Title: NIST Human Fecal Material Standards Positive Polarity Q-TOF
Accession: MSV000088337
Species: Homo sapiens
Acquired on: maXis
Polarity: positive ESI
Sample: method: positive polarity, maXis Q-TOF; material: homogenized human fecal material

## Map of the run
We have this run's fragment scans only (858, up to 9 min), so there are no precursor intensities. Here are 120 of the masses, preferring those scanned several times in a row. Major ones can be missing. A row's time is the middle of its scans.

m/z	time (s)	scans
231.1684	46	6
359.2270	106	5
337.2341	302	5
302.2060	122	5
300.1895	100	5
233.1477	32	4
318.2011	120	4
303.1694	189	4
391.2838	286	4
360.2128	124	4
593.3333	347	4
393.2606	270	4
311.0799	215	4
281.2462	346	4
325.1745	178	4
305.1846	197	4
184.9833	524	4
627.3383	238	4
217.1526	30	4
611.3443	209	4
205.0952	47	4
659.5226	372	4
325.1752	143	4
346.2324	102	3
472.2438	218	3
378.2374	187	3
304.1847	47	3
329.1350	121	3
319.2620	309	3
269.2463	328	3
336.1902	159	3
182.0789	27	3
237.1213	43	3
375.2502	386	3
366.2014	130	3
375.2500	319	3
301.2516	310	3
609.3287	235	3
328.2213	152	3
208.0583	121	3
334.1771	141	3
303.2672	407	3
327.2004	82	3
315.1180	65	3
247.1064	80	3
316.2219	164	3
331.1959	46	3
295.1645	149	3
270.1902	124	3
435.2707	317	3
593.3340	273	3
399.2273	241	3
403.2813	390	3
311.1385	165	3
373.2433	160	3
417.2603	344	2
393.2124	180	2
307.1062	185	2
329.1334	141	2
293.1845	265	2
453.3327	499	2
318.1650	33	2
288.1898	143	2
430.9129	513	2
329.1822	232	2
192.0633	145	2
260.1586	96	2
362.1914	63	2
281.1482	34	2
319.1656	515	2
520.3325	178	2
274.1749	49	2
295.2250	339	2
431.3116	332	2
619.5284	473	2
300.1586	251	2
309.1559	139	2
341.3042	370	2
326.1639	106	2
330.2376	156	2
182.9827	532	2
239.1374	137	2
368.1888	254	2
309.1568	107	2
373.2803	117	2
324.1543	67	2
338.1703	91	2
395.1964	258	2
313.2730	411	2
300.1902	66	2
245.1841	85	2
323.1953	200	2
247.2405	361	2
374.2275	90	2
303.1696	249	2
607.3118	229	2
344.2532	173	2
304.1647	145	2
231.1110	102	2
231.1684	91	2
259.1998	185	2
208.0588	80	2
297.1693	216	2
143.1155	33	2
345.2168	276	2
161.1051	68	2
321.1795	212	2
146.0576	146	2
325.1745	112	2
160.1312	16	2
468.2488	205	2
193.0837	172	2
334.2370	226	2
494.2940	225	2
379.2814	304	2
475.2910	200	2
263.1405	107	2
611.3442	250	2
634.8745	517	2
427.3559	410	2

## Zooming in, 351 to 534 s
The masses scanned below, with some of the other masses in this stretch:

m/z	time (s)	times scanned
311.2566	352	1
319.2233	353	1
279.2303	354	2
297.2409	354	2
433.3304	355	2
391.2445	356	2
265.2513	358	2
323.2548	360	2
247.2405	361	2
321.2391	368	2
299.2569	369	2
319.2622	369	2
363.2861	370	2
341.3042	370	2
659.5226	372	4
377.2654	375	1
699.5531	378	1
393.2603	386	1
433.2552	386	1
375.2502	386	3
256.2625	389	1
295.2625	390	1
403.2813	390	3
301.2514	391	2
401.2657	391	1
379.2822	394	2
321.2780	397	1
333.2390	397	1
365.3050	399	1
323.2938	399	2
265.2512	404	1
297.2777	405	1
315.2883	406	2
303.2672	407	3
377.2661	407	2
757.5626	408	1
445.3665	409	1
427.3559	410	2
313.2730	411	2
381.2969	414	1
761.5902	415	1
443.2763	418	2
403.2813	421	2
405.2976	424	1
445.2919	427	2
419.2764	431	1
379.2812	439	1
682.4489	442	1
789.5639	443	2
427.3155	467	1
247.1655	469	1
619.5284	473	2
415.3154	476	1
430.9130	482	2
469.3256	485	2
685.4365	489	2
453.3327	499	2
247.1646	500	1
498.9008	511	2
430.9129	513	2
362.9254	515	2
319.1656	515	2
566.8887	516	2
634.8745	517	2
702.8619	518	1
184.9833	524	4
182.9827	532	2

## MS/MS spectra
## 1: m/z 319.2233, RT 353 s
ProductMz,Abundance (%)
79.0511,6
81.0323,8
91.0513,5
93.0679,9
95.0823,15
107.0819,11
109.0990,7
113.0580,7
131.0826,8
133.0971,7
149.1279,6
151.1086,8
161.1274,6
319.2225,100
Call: Ion formula probably C18H32NaO3+. (p = 0.65).
Peak formulas, by exact mass:
319.2225: C18H32NaO3+ precursor
151.1086: C8H16NaO+
113.0580: C6H9O2+
109.0990: C8H13+
93.0679: C7H9+
81.0323: C5H5O+

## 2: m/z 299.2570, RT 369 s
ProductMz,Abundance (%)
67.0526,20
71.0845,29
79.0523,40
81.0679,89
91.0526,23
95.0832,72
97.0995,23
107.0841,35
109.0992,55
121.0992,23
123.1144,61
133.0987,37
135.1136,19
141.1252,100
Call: Tentatively 10-Oxooctadecanoic acid, CCCCCCCCC(=O)CCCCCCCCC(=O)O (C18H34O3, [M+H]+). (p = 0.65). Class: Fatty Acyls.
Peak formulas, by exact mass:
141.1252: C9H17O+
133.0987: C10H13+
121.0992: C9H13+
109.0992: C8H13+
107.0841: C8H11+
97.0995: C7H13+
91.0526: C7H7+
81.0679: C6H9+
79.0523: C6H7+
71.0845: C5H11+
67.0526: C5H7+
Structure candidates for C18H34O3 [M+H]+, most likely first:
0.65 10-Oxooctadecanoic acid, CCCCCCCCC(=O)CCCCCCCCC(=O)O
0.35 something else

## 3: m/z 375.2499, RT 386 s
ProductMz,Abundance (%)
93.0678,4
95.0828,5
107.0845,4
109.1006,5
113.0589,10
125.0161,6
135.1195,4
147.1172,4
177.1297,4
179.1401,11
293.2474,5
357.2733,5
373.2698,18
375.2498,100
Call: Low-mass fragments fit 113.0589 C6H9O2+, 109.1006 C8H13+, 107.0845 C8H11+.

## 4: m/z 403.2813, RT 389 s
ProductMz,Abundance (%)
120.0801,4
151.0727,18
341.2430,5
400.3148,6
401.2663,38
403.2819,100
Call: Formula candidates: C25H39O4+ 0.31.

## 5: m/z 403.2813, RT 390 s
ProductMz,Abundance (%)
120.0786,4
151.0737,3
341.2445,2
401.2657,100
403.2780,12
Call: Ion formula probably C23H40NaO4+. A better scan would help confirm this.

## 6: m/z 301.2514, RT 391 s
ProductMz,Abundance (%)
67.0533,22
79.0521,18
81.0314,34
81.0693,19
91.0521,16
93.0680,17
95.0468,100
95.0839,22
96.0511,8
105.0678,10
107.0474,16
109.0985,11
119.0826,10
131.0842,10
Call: Ion formula probably C21H33O+. This spectrum alone may not be enough to confirm it. Much of the strong signal is not assigned to this ion.

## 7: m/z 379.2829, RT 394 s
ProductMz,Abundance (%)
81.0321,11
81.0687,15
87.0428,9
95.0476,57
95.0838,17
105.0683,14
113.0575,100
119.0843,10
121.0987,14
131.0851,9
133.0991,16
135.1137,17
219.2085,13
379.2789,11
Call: C23H39O4+; most likely C23H38O4 as [M+H]+. No structure assigned. (p = 0.70).
Peak formulas, by exact mass:
379.2789: C23H39O4+ precursor
219.2085: C16H27+
133.0991: C10H13+
131.0851: C10H11+
119.0843: C9H11+
113.0575: C6H9O2+
105.0683: C8H9+
95.0838: C7H11+
95.0476: C6H7O+
87.0428: C4H7O2+
81.0687: C6H9+
81.0321: C5H5O+
Structure candidates for C23H38O4 [M+H]+, most likely first:
0.49 Persenone A, CCCCCC=CCC=CCCCCCC=CC(=O)CC(O)COC(C)=O
0.51 something else

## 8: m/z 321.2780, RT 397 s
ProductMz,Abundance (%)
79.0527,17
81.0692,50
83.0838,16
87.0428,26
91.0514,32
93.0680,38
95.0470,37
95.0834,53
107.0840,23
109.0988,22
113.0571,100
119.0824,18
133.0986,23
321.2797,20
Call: C21H37O2+; most likely C21H36O2 as [M+H]+. No structure assigned. (p = 0.72).
Peak formulas, by exact mass:
107.0840: C8H11+
95.0834: C7H11+
93.0680: C7H9+
87.0428: C4H7O2+
83.0838: C6H11+
81.0692: C6H9+
79.0527: C6H7+

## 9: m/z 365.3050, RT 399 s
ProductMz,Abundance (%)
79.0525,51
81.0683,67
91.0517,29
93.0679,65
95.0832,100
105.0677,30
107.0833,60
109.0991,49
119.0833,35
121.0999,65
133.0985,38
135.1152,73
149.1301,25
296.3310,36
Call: The ion is C23H41O3+. (p = 1.00).
Peak formulas, by exact mass:
149.1301: C11H17+
135.1152: C10H15+
121.0999: C9H13+
119.0833: C9H11+
109.0991: C8H13+
107.0833: C8H11+
105.0677: C8H9+
93.0679: C7H9+
81.0683: C6H9+
79.0525: C6H7+

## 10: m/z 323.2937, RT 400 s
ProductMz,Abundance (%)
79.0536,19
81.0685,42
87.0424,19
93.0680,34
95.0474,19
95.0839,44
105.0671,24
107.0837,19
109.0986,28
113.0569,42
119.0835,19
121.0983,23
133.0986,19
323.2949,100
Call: Low-mass fragments fit 107.0837 C8H11+, 95.0839 C7H11+, 87.0424 C4H7O2+, 81.0685 C6H9+, 79.0536 C6H7+.

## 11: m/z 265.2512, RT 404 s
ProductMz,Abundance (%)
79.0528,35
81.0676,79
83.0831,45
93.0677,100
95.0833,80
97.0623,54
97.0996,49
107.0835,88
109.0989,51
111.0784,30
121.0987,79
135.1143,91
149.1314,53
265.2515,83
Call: Low-mass fragments fit 149.1314 C11H17+, 97.0996 C7H13+, 79.0528 C6H7+.

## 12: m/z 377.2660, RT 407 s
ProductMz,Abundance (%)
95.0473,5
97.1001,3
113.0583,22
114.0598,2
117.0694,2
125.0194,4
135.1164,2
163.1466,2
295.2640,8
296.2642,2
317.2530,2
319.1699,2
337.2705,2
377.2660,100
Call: Low-mass fragments fit 163.1466 C12H19+, 135.1164 C10H15+, 117.0694 C9H9+, 97.1001 C7H13+.

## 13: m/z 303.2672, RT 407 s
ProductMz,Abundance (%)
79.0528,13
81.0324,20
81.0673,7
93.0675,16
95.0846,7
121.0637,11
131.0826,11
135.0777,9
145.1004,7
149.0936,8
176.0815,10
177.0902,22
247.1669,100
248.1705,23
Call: The ion is C21H35O+. A better scan would help confirm this. Much of the strong signal is not assigned to this ion.

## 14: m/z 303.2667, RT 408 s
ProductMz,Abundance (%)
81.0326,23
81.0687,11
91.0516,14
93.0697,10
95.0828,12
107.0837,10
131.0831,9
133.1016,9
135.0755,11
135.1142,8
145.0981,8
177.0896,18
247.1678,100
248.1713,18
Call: Low-mass fragments fit 107.0837 C8H11+, 93.0697 C7H9+, 81.0687 C6H9+.

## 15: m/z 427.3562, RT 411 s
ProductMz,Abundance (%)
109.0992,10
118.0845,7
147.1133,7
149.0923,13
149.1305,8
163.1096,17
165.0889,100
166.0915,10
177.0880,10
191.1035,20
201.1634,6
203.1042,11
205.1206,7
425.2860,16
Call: C29H47O2+; most likely C29H46O2 as [M+H]+. No structure assigned. (p = 0.79).
Peak formulas, by exact mass:
205.1206: C13H17O2+
203.1042: C13H15O2+
191.1035: C12H15O2+
177.0880: C11H13O2+
165.0889: C10H13O2+
163.1096: C11H15O+
149.1305: C11H17+
109.0992: C8H13+
Structure candidates for C29H46O2 [M+H]+, most likely first:
0.14 CC(C)=CCCC(C)=CCCC(C)CCCC1(C)CCc2c(C)c(O)c(C)c(C)c2O1
0.10 Cc1c(C)c2c(c(C)c1O)CCC(C)(CCCC(C)CC=CC(C)C=CCC(C)C)O2
0.03 CC(C)=CCCC(C)CCCC(C)=CCCC1(C)CCc2c(C)c(O)c(C)c(C)c2O1 (in silico)
0.73 something else

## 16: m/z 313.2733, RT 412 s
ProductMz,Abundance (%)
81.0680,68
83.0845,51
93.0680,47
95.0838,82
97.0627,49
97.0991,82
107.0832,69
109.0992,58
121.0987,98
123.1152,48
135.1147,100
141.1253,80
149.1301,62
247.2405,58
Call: C19H37O3+; most likely C19H36O3 as [M+H]+. No structure assigned. (p = 0.78).
Peak formulas, by exact mass:
247.2405: C18H31+
149.1301: C11H17+
141.1253: C9H17O+
135.1147: C10H15+
123.1152: C9H15+
109.0992: C8H13+
97.0991: C7H13+
97.0627: C6H9O+
95.0838: C7H11+
93.0680: C7H9+
83.0845: C6H11+
81.0680: C6H9+

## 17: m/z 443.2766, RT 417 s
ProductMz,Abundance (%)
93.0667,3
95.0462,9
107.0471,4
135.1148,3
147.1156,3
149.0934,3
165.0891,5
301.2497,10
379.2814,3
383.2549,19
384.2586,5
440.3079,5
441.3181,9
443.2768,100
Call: Losses from the precursor: C2H4O2 to 383.2549. Low-mass fragments fit 147.1156 C11H15+, 135.1148 C10H15+.

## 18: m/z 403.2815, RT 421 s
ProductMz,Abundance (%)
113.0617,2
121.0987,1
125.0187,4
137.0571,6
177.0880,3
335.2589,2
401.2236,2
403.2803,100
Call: Ion formula probably C23H40NaO4+. A better scan would help confirm this.

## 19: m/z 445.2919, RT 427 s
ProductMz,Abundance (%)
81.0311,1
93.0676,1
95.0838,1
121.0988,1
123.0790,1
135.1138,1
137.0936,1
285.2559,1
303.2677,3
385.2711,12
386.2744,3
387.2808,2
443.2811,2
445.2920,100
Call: Low-mass fragments fit 95.0838 C7H11+.

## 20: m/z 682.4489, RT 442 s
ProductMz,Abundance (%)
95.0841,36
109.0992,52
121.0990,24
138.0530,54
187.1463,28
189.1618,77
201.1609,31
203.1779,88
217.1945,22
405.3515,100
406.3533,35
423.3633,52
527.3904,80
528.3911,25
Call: [M+H]+ of C44H59NO5; a weak lead is 7-Epizucchini factor A, CC1(COC(=O)c2ccccc2)CCC2(C)CCC3(C)C4=C(CCC3(C)C2C1)C1(C)CCC(OC(=O)c2ccc(N)cc2)C(C)(C)C1CC4O or something close to it. (p = 0.51).
Peak formulas, by exact mass:
527.3904: C33H53NO4+•
405.3515: C23H49O5+
203.1779: C15H23+
201.1609: C15H21+
189.1618: C14H21+
187.1463: C14H19+
138.0530: C7H8NO2+
121.0990: C9H13+
109.0992: C8H13+
95.0841: C7H11+
Structure candidates for C44H59NO5 [M+H]+, most likely first:
0.42 7-Epizucchini factor A, CC1(COC(=O)c2ccccc2)CCC2(C)CCC3(C)C4=C(CCC3(C)C2C1)C1(C)CCC(OC(=O)c2ccc(N)cc2)C(C)(C)C1CC4O
0.58 something else

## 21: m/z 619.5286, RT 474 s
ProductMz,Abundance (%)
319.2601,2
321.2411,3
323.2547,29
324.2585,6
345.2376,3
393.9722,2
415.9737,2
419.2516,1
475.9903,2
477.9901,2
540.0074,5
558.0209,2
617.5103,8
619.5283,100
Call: Formula candidates: C39H71O5+ 0.19.

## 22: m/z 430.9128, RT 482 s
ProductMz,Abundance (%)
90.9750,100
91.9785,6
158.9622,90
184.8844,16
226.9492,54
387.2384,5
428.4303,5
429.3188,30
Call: Likely salt cluster ion. (p = 0.84)

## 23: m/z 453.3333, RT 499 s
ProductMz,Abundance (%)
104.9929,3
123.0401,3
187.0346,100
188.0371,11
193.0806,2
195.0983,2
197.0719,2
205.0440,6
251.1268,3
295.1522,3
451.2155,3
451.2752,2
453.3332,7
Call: Ion formula probably C28H46NaO3+. (p = 0.58).
Peak formulas, by exact mass:
453.3332: C28H46NaO3+ precursor
187.0346: C9H8NaO3+
Structure candidates for C28H46O3 [M+Na]+, most likely first:
0.11 Cc1c(O)cc2c(c1C=O)OC(C)(CCCC(C)CCCC(C)CCCC(C)C)CC2
0.10 Cc1cc(O)c(C=O)c2c1OC(C)(CCCC(C)CCCC(C)CCCC(C)C)CC2
0.06 CC(=O)c1c(O)ccc2c1OC(C)(CCCC(C)CCCC(C)CCCC(C)C)CC2
0.04 CC(=O)c1cc2c(cc1O)OC(C)(CCCC(C)CCCC(C)CCCC(C)C)CC2
0.69 something else

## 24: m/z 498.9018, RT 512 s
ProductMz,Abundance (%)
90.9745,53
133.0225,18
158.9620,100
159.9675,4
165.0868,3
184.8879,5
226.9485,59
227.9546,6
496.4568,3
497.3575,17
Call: Likely salt cluster ion. (p = 0.96)

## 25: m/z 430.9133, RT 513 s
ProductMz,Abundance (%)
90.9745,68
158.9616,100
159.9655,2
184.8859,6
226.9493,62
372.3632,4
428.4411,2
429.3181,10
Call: Likely salt cluster ion. (p = 0.84)

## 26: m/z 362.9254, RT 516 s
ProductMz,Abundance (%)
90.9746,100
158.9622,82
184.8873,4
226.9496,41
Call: Likely salt cluster ion. (p = 0.80)

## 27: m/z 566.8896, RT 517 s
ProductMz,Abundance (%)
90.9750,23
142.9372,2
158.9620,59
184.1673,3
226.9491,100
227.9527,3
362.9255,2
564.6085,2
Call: Likely salt cluster ion. (p = 0.80)

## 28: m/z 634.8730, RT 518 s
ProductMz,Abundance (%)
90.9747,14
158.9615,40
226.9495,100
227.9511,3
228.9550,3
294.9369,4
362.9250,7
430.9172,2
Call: Likely salt cluster ion. (p = 0.80)

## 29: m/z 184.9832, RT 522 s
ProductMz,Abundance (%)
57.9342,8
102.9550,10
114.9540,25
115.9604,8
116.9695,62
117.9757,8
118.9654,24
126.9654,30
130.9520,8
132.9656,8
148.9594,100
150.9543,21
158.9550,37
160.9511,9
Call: Likely inorganic or metal-containing ion. (p = 0.80)

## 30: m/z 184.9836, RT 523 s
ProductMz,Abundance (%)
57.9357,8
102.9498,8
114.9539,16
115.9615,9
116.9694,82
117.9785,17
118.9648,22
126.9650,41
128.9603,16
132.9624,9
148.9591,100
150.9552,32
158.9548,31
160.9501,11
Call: Likely inorganic or metal-containing ion. (p = 0.80)

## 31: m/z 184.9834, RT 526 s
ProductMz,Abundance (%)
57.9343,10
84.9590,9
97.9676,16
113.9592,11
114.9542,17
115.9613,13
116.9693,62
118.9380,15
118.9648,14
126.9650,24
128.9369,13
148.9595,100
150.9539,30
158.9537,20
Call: Likely inorganic or metal-containing ion. (p = 0.80)

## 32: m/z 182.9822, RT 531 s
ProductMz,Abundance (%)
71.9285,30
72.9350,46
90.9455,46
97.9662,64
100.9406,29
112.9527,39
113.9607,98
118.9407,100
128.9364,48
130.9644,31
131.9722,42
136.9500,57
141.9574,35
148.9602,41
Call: Likely inorganic or metal-containing ion. (p = 0.80)

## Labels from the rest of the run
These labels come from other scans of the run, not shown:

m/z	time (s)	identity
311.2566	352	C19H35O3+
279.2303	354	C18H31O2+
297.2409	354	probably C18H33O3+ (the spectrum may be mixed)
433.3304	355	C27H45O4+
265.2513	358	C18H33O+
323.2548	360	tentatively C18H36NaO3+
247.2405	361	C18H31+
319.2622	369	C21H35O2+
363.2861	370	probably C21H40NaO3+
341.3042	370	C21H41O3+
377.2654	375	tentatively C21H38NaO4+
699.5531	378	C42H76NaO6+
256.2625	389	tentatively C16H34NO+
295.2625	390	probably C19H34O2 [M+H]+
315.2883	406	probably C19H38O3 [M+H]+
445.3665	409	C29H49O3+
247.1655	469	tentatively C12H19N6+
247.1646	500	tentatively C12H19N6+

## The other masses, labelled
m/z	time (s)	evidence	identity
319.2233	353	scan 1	tentatively C18H32NaO3+
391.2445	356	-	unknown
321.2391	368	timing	probably [M+Na]+ of the molecule that gives 299.2569 (tentatively 10-Oxooctadecanoic acid)
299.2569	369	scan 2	tentatively 10-Oxooctadecanoic acid, C18H34O3 [M+H]+
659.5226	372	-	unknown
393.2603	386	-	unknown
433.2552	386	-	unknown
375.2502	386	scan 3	unknown
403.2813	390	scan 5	tentatively C23H40NaO4+
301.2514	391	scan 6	tentatively C21H33O+ (the spectrum may be mixed)
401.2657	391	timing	probably [M+Na]+ of the molecule that gives 379.2822 (C23H38O4)
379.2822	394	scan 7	probably C23H38O4 [M+H]+
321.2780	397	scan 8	probably C21H36O2 [M+H]+
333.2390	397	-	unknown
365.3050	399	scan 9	C23H41O3+
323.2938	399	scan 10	unknown
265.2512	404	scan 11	unknown
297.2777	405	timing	probably [M+H-H2O]+ of the molecule that gives 315.2883 (C19H38O3)
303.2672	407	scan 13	probably C21H35O+ (the spectrum may be mixed)
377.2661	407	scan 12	unknown
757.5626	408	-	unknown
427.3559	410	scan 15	probably C29H46O2 [M+H]+
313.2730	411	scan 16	probably C19H36O3 [M+H]+
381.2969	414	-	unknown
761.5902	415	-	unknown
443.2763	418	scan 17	unknown
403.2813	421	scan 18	tentatively C23H40NaO4+
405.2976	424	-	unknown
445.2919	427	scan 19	unknown
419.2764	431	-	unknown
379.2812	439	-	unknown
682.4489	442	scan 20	tentatively 7-Epizucchini factor A or an isomer, C44H59NO5 [M+H]+
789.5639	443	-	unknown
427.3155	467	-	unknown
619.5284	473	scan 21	unknown
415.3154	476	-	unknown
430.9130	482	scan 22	probably a salt cluster ion
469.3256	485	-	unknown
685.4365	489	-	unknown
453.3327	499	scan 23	tentatively C28H46NaO3+
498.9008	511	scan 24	probably a salt cluster ion
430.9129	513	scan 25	probably a salt cluster ion
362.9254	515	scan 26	probably a salt cluster ion
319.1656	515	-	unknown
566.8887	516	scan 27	probably a salt cluster ion
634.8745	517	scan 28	probably a salt cluster ion
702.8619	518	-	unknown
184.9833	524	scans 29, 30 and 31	probably an inorganic or metal-containing ion
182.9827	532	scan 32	probably an inorganic or metal-containing ion

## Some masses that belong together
- At 369 s, 2 masses probably come from one molecule, tentatively 10-Oxooctadecanoic acid (C18H34O3): 299.2569 [M+H]+ and 321.2391 [M+Na]+.
- At 394 s, 2 masses probably come from one molecule, C23H38O4: 379.2822 [M+H]+ and 401.2657 [M+Na]+.
- At 406 s, 2 masses probably come from one molecule, C19H38O3: 315.2883 [M+H]+ and 297.2777 [M+H-H2O]+.